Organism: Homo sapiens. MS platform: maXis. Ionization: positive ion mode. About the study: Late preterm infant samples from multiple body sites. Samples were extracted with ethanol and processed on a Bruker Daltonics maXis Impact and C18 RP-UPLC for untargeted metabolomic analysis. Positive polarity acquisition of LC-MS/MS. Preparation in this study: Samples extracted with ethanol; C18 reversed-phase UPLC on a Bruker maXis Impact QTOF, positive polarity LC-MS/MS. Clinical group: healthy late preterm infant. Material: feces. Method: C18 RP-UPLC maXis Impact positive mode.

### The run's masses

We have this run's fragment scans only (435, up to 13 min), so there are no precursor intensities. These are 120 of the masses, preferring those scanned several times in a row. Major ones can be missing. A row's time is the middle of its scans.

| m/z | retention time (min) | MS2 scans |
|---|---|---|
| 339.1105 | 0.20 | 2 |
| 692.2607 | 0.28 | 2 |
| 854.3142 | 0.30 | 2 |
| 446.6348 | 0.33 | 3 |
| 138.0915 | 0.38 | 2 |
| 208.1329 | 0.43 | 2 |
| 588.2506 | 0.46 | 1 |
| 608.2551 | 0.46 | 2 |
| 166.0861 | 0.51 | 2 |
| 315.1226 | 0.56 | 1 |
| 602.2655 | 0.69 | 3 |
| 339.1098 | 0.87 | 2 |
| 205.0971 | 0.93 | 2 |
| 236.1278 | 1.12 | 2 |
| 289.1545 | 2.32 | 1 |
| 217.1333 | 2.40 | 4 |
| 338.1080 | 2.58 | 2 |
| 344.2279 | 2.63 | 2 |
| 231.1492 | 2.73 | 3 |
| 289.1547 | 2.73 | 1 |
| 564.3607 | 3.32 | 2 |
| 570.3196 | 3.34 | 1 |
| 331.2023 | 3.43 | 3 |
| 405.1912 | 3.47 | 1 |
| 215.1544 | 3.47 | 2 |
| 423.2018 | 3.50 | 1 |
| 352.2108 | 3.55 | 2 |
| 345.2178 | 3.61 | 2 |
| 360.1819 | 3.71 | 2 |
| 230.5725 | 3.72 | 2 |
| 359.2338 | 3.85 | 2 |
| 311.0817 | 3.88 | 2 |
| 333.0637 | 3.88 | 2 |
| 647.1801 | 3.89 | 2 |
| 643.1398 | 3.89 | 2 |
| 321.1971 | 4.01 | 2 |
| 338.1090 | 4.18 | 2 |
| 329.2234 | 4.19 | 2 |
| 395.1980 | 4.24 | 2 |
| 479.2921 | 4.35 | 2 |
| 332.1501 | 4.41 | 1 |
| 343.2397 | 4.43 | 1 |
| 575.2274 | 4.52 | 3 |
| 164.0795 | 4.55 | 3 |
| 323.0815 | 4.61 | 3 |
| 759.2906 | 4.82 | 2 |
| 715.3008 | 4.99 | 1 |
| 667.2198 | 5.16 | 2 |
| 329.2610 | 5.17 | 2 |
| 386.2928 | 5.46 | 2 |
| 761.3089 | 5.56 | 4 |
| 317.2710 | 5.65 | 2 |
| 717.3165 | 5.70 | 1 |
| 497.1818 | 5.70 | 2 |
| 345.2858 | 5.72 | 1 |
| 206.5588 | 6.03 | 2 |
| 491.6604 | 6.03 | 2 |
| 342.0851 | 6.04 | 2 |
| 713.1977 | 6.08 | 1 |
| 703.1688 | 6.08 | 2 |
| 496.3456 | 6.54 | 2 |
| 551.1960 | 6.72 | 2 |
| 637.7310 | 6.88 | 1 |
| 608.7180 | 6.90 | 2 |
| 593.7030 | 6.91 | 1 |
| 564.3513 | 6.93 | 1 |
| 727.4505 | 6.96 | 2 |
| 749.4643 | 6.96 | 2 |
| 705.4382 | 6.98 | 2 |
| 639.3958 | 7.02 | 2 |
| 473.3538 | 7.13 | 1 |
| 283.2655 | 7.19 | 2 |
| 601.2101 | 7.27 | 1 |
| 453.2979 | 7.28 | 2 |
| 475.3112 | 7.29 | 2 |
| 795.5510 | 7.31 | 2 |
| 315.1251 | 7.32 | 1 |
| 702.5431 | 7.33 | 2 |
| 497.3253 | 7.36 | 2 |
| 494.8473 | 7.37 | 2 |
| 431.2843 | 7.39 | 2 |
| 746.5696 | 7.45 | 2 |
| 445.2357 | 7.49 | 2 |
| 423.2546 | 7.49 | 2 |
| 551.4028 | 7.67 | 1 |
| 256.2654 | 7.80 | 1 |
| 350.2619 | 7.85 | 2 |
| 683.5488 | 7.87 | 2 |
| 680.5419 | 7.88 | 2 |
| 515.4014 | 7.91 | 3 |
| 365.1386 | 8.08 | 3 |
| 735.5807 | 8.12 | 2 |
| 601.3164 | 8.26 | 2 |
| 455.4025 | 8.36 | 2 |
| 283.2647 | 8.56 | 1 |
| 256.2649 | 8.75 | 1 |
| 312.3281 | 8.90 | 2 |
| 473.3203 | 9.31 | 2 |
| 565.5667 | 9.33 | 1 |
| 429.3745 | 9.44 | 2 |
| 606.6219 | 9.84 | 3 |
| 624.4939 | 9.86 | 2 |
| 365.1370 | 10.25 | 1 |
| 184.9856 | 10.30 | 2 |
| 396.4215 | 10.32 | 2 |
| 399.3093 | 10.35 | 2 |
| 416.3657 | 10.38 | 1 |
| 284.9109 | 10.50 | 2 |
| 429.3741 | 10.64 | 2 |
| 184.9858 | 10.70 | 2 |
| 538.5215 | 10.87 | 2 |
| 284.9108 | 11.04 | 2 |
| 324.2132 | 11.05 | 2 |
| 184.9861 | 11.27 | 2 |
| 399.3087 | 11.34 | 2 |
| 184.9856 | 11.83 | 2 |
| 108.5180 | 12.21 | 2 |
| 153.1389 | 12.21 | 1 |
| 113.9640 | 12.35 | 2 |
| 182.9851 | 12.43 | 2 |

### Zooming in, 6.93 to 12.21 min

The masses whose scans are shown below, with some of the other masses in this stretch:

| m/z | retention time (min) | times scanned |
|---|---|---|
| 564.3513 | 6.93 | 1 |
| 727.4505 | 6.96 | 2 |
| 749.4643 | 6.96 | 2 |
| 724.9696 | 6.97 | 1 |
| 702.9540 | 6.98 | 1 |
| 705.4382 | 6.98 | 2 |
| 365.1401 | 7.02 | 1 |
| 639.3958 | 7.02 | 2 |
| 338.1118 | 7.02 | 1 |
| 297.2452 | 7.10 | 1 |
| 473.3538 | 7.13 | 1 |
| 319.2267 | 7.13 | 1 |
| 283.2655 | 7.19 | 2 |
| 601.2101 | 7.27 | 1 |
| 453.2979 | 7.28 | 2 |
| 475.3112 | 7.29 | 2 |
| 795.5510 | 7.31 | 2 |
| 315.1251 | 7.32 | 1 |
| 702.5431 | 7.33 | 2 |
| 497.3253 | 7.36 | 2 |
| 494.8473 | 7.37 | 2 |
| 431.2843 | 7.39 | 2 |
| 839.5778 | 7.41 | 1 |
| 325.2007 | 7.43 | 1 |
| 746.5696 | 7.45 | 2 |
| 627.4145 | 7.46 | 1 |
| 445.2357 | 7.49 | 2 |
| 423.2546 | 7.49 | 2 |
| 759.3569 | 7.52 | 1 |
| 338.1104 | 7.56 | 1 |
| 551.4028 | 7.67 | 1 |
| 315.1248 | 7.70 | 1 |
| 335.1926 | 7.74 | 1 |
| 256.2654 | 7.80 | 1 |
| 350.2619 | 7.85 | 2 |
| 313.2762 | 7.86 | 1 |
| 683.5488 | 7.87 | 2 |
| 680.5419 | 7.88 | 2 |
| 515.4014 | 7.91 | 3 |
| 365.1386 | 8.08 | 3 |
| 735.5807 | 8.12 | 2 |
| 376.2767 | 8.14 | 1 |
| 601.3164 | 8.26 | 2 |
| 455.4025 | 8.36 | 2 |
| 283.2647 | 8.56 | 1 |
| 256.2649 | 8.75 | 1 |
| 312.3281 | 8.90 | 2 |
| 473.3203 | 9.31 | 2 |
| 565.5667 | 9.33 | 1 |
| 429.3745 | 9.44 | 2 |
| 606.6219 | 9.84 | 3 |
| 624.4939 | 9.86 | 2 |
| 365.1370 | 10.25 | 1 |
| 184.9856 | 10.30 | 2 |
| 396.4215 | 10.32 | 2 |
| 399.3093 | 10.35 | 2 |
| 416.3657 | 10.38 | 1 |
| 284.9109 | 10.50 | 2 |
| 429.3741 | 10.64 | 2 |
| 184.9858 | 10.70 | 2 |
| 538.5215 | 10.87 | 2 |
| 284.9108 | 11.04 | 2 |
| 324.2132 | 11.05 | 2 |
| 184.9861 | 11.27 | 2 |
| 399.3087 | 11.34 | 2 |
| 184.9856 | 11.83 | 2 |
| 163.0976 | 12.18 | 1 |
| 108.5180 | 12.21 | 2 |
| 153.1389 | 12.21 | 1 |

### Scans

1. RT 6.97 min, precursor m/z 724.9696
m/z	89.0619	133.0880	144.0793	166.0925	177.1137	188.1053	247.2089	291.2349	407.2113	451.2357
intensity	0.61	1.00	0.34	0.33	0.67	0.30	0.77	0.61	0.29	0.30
By mass alone: 89.0619 C4H9O2+. Commonly read as 89.0619 (polyethylene glycol unit), though other structures fit.

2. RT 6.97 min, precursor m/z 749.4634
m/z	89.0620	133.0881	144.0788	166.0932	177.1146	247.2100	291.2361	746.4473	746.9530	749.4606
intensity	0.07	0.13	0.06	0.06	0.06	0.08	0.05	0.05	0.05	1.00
Unassigned.

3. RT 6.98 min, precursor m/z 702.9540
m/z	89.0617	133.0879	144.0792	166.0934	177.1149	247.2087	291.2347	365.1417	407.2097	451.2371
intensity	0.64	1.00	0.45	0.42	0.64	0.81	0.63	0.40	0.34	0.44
By mass alone: 89.0617 C4H9O2+. Commonly read as 89.0617 (polyethylene glycol unit), though other structures fit.

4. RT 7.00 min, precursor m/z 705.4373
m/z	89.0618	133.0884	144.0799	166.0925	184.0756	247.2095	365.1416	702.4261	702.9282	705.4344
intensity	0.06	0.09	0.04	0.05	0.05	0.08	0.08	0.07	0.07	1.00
By mass alone: 89.0618 C4H9O2+. Commonly read as 89.0618 (polyethylene glycol unit), though other structures fit.

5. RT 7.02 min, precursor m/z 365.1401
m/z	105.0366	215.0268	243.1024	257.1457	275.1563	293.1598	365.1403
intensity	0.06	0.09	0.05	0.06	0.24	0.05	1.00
Ion formula probably C20H22NaO5+. This scan alone may not settle the call.

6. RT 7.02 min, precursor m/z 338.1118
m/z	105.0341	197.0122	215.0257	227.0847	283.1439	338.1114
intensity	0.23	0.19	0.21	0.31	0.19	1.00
Ion formula probably C18H18NaO5+. What was isolated is the M+1 isotope of that ion.

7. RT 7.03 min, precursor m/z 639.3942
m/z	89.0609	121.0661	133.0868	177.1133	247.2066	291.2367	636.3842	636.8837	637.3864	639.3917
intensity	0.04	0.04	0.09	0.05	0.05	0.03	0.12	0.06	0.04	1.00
By mass alone: 89.0609 C4H9O2+. Commonly read as 89.0609 (polyethylene glycol unit), though other structures fit.

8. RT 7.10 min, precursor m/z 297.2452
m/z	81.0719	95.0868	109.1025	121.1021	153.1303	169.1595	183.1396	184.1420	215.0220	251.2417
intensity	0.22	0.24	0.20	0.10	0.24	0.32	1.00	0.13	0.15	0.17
Ion formula probably C18H33O3+.
Fragment ions:
m/z 183.1396 C11H19O2+
m/z 169.1595 C11H21O+
m/z 121.1021 C9H13+
m/z 109.1025 C8H13+
m/z 95.0868 C7H11+
m/z 81.0719 C6H9+

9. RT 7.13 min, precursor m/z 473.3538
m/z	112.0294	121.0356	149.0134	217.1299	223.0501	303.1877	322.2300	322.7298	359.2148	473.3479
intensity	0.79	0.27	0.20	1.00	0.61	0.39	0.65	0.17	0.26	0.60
Ion formula probably C26H49O7+. This scan alone may not settle the call. Much of the strong signal is not assigned to this ion.

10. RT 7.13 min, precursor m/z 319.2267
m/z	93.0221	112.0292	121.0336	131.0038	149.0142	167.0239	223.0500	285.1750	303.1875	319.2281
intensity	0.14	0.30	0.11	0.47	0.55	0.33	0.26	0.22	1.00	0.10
Ion formula probably C20H31O3+. This scan alone may not settle the call. Much of the strong signal is not assigned to this ion.

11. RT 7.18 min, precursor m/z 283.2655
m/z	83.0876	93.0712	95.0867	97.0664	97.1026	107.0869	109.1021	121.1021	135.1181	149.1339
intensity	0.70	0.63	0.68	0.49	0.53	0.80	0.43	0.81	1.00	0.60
Ion formula C18H35O2+; adduct and structure open. This scan alone may not settle the call.
Fragment ions:
m/z 149.1339 C11H17+
m/z 135.1181 C10H15+
m/z 121.1021 C9H13+
m/z 109.1021 C8H13+
m/z 107.0869 C8H11+
m/z 97.1026 C7H13+
m/z 97.0664 C6H9O+
m/z 95.0867 C7H11+
m/z 93.0712 C7H9+
m/z 83.0876 C6H11+

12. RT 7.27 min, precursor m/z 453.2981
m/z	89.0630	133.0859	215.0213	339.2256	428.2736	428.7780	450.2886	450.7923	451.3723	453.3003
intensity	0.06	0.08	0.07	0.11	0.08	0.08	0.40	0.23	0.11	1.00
Ion formula probably C27H42NaO4+. Another ion of the same compound would help confirm this.

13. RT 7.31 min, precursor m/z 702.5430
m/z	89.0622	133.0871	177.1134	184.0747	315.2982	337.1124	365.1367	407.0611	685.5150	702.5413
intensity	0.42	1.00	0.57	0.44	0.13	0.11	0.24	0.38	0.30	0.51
Neutral losses: NH3 to 685.5150.

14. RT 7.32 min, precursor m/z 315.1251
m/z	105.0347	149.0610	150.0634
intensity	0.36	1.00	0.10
[M+H]+ of C18H18O5; probably Diethylene glycol dibenzoate, O=C(OCCOCCOC(=O)c1ccccc1)c1ccccc1 or a near isomer.
Structure candidates for C18H18O5 [M+H]+, most likely first:
Diethylene glycol dibenzoate, O=C(OCCOCCOC(=O)c1ccccc1)c1ccccc1, p=45%
none of these, p=55%
Fragment ions:
m/z 149.0610 C9H9O2+
m/z 105.0347 C7H5O+

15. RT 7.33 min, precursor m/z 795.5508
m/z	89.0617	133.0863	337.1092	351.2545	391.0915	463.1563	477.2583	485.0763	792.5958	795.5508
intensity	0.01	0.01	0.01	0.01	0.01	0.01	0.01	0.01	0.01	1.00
Ion formula probably C39H80NaO14+. Another ion of the same compound would help confirm this.

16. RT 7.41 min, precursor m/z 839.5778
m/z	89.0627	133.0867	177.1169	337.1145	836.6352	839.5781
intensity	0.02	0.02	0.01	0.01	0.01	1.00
Ion formula probably C41H84NaO15+. This scan alone may not settle the call.

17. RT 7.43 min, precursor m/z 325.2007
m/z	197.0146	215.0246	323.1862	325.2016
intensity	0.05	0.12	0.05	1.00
Ion formula C16H30NaO5+; adduct and structure open. Another ion of the same compound would help confirm this.

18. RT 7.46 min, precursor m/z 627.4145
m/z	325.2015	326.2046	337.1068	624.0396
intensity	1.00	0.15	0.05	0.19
Ion formula probably C32H60NaO10+. This scan alone may not settle the call.

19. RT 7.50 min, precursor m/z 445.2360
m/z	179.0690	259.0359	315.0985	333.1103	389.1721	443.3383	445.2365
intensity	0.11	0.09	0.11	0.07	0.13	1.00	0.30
Ion formula probably C20H39NaO7P+. This scan alone may not settle the call. Much of the strong signal is not assigned to this ion.

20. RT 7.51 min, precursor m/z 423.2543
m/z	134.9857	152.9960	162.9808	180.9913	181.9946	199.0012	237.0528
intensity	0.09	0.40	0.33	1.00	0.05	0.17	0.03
[M+H]+ of C20H39O7P; best candidate, uncertain: dibutyl 2-dibutoxyphosphorylbutanedioate, CCCCOC(=O)CC(C(=O)OCCCC)P(=O)(OCCCC)OCCCC. This scan alone may not settle the call.
Structure candidates for C20H39O7P [M+H]+, most likely first:
dibutyl 2-dibutoxyphosphorylbutanedioate, CCCCOC(=O)CC(C(=O)OCCCC)P(=O)(OCCCC)OCCCC, p=57%
none of these, p=43%
Fragment ions:
m/z 180.9913 C4H6O6P+
m/z 162.9808 C4H4O5P+
m/z 152.9960 C3H6O5P+
m/z 134.9857 C3H4O4P+

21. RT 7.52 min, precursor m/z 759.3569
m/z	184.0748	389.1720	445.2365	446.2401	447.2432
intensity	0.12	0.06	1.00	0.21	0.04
Candidate ion formulas, none certain: C40H55O14+ 0.19; C38H56NaO14+ 0.09.

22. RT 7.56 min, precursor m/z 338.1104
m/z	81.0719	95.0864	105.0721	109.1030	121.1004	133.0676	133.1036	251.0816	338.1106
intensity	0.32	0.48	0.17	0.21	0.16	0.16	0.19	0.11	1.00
Candidate ion formulas, none certain: C13H24NO5S2+ 0.14. By mass alone: 109.1030 C8H13+, 95.0864 C7H11+, 81.0719 C6H9+.

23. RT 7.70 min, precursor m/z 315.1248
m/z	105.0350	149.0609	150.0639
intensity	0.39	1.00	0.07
[M+H]+ of C18H18O5; probably Diethylene glycol dibenzoate, O=C(OCCOCCOC(=O)c1ccccc1)c1ccccc1 or a near isomer.
Structure candidates for C18H18O5 [M+H]+, most likely first:
Diethylene glycol dibenzoate, O=C(OCCOCCOC(=O)c1ccccc1)c1ccccc1, p=45%
none of these, p=55%
Fragment ions:
m/z 149.0609 C9H9O2+
m/z 105.0350 C7H5O+

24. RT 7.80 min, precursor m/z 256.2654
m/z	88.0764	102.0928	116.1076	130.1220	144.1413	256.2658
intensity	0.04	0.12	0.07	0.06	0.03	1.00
Tentatively Palmitamide, CCCCCCCCCCCCCCCC(N)=O or a related isomer (C16H33NO, [M+H]+). Class: Fatty Acyls.
Structure candidates for C16H33NO [M+H]+, most likely first:
Palmitamide, CCCCCCCCCCCCCCCC(N)=O, p=49%
N-methylpentadecanamide, CCCCCCCCCCCCCCC(=O)NC, p=5%
none of these, p=46%
Fragment ions:
m/z 256.2658 C16H34NO+ precursor
m/z 130.1220 C7H16NO+
m/z 116.1076 C6H14NO+
m/z 102.0928 C5H12NO+
m/z 88.0764 C4H10NO+

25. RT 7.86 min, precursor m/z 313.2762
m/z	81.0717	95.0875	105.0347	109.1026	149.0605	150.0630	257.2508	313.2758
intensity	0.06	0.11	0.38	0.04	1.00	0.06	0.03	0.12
Ion formula probably C19H37O3+. This scan alone may not settle the call.

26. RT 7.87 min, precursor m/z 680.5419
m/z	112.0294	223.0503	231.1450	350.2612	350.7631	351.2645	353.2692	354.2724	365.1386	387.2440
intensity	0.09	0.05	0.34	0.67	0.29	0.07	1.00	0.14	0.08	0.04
Candidate ion formulas, none certain: C35H74N3O9+ 0.08.

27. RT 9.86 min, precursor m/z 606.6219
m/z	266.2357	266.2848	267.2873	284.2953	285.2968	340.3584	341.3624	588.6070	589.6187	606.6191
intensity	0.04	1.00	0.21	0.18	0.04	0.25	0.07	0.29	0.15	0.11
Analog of Cer 40:1;O2; mass difference -15.9949, -O. 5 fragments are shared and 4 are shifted. Formula C40H79NO2, [M+H]+. Treat the relationship as a lead only.
Fragment ions:
m/z 606.6191 C40H80NO2+ precursor
m/z 588.6070 C40H78NO+
m/z 340.3584 C22H46NO+
m/z 284.2953 C18H38NO+
m/z 266.2848 C18H36N+

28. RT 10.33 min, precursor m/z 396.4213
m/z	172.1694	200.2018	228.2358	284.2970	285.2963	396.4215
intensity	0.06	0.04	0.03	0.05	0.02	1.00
Likely formula C26H53NO ([M+H]+, ion C26H54NO+).
Structure candidates for C26H53NO [M+H]+, most likely first:
N-octyloctadecanamide, CCCCCCCCCCCCCCCCCC(=O)NCCCCCCCC, p=28%
N-hexadecyldecanamide, CCCCCCCCCCCCCCCCNC(=O)CCCCCCCCC, p=15%
16-methyl-N-octylheptadecanamide, CCCCCCCCNC(=O)CCCCCCCCCCCCCCC(C)C, p=9%
N,N-dimethyltetracosanamide, CCCCCCCCCCCCCCCCCCCCCCCC(=O)N(C)C, p=5%
none of these, p=43%
Fragment ions:
m/z 396.4215 C26H54NO+ precursor
m/z 284.2970 C18H38NO+
m/z 200.2018 C12H26NO+
m/z 172.1694 C10H22NO+

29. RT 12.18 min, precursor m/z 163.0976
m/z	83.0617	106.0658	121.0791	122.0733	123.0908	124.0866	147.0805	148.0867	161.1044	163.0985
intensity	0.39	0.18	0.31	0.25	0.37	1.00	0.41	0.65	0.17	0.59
Ion formula C8H11N4+; adduct and structure open.
Fragment ions:
m/z 163.0985 C8H11N4+ precursor
m/z 124.0866 C6H10N3+
m/z 123.0908 C7H11N2+
m/z 122.0733 C6H8N3+
m/z 106.0658 C7H8N+
m/z 83.0617 C4H7N2+

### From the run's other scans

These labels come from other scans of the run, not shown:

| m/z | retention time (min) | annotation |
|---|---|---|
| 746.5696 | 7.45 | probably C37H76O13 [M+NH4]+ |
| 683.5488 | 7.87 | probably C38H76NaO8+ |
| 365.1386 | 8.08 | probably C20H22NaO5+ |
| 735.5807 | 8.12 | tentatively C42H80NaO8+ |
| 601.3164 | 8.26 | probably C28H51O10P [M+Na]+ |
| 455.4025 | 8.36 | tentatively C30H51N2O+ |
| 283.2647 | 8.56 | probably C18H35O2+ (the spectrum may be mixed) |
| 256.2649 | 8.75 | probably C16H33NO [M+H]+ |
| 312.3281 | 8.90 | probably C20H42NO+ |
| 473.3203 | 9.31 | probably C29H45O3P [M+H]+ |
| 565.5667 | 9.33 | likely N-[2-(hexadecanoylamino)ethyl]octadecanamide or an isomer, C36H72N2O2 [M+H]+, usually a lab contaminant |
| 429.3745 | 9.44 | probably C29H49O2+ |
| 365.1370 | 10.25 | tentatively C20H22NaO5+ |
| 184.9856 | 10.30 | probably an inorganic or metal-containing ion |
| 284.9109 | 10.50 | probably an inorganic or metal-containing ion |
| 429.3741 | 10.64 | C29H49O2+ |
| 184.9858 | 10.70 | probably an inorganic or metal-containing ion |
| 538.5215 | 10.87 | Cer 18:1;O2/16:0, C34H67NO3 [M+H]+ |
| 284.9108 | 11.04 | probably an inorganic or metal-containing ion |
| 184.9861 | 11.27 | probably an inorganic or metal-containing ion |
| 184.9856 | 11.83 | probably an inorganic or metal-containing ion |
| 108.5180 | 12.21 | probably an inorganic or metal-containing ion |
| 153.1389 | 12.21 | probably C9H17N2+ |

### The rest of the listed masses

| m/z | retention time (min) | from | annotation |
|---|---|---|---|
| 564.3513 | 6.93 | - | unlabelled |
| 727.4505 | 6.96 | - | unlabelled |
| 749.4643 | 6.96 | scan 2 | unlabelled |
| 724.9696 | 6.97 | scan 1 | unlabelled |
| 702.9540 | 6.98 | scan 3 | unlabelled |
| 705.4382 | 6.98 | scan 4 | unlabelled |
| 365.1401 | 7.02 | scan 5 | tentatively C20H22NaO5+ |
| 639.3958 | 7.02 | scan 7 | unlabelled |
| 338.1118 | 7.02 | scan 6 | perhaps an isotope peak of C18H18NaO5+ |
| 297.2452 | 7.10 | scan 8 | tentatively C18H33O3+ |
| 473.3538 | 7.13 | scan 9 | tentatively C26H49O7+ (the spectrum may be mixed) |
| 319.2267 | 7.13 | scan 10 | tentatively C20H31O3+ (the spectrum may be mixed) |
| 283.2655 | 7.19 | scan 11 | probably C18H35O2+ |
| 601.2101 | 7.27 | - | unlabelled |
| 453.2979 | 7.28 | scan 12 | tentatively C27H42NaO4+, in a PEG-type series, so probably a contaminant |
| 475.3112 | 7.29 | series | probably an ethoxylated polymer, in a series with steps of C2H4O |
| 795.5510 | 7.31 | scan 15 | tentatively C39H80NaO14+ |
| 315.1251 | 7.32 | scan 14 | likely Diethylene glycol dibenzoate or an isomer, C18H18O5 [M+H]+, usually a lab contaminant |
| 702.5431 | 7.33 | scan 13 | unlabelled |
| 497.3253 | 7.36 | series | probably an ethoxylated polymer, in a series with steps of C2H4O |
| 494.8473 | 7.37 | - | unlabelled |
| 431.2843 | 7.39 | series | probably an ethoxylated polymer, in a series with steps of C2H4O |
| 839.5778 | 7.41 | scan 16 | tentatively C41H84NaO15+ |
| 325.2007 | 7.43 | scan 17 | probably C16H30NaO5+ |
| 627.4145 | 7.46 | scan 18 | tentatively C32H60NaO10+ |
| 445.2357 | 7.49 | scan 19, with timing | probably [M+Na]+ of the molecule that gives 423.2546 (tentatively dibutyl 2-dibutoxyphosphorylbutanedioate), usually a lab contaminant |
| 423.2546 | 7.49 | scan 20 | tentatively dibutyl 2-dibutoxyphosphorylbutanedioate, C20H39O7P [M+H]+, usually a lab contaminant |
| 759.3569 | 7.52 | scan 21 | unlabelled |
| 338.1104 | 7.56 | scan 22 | unlabelled |
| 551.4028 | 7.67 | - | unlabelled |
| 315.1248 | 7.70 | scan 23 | likely Diethylene glycol dibenzoate or an isomer, C18H18O5 [M+H]+, usually a lab contaminant |
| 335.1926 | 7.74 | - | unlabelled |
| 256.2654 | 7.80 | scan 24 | tentatively Palmitamide or an isomer, C16H33NO [M+H]+, usually a lab contaminant |
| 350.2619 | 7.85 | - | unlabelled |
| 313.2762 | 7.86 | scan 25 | tentatively C19H37O3+ |
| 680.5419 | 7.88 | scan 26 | unlabelled |
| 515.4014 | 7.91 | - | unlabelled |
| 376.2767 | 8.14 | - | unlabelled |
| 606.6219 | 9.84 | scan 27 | probably C40H79NO2 [M+H]+ |
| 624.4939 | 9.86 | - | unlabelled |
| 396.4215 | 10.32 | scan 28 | probably C26H53NO [M+H]+ |
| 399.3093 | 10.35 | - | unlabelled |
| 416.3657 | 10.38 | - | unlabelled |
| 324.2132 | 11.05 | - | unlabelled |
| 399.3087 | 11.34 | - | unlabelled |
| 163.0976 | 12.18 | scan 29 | C8H11N4+ |

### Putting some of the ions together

- At 7.49 min, 2 masses probably come from one molecule, tentatively dibutyl 2-dibutoxyphosphorylbutanedioate (C20H39O7P), usually a lab contaminant: 423.2546 [M+H]+ and 445.2357 [M+Na]+.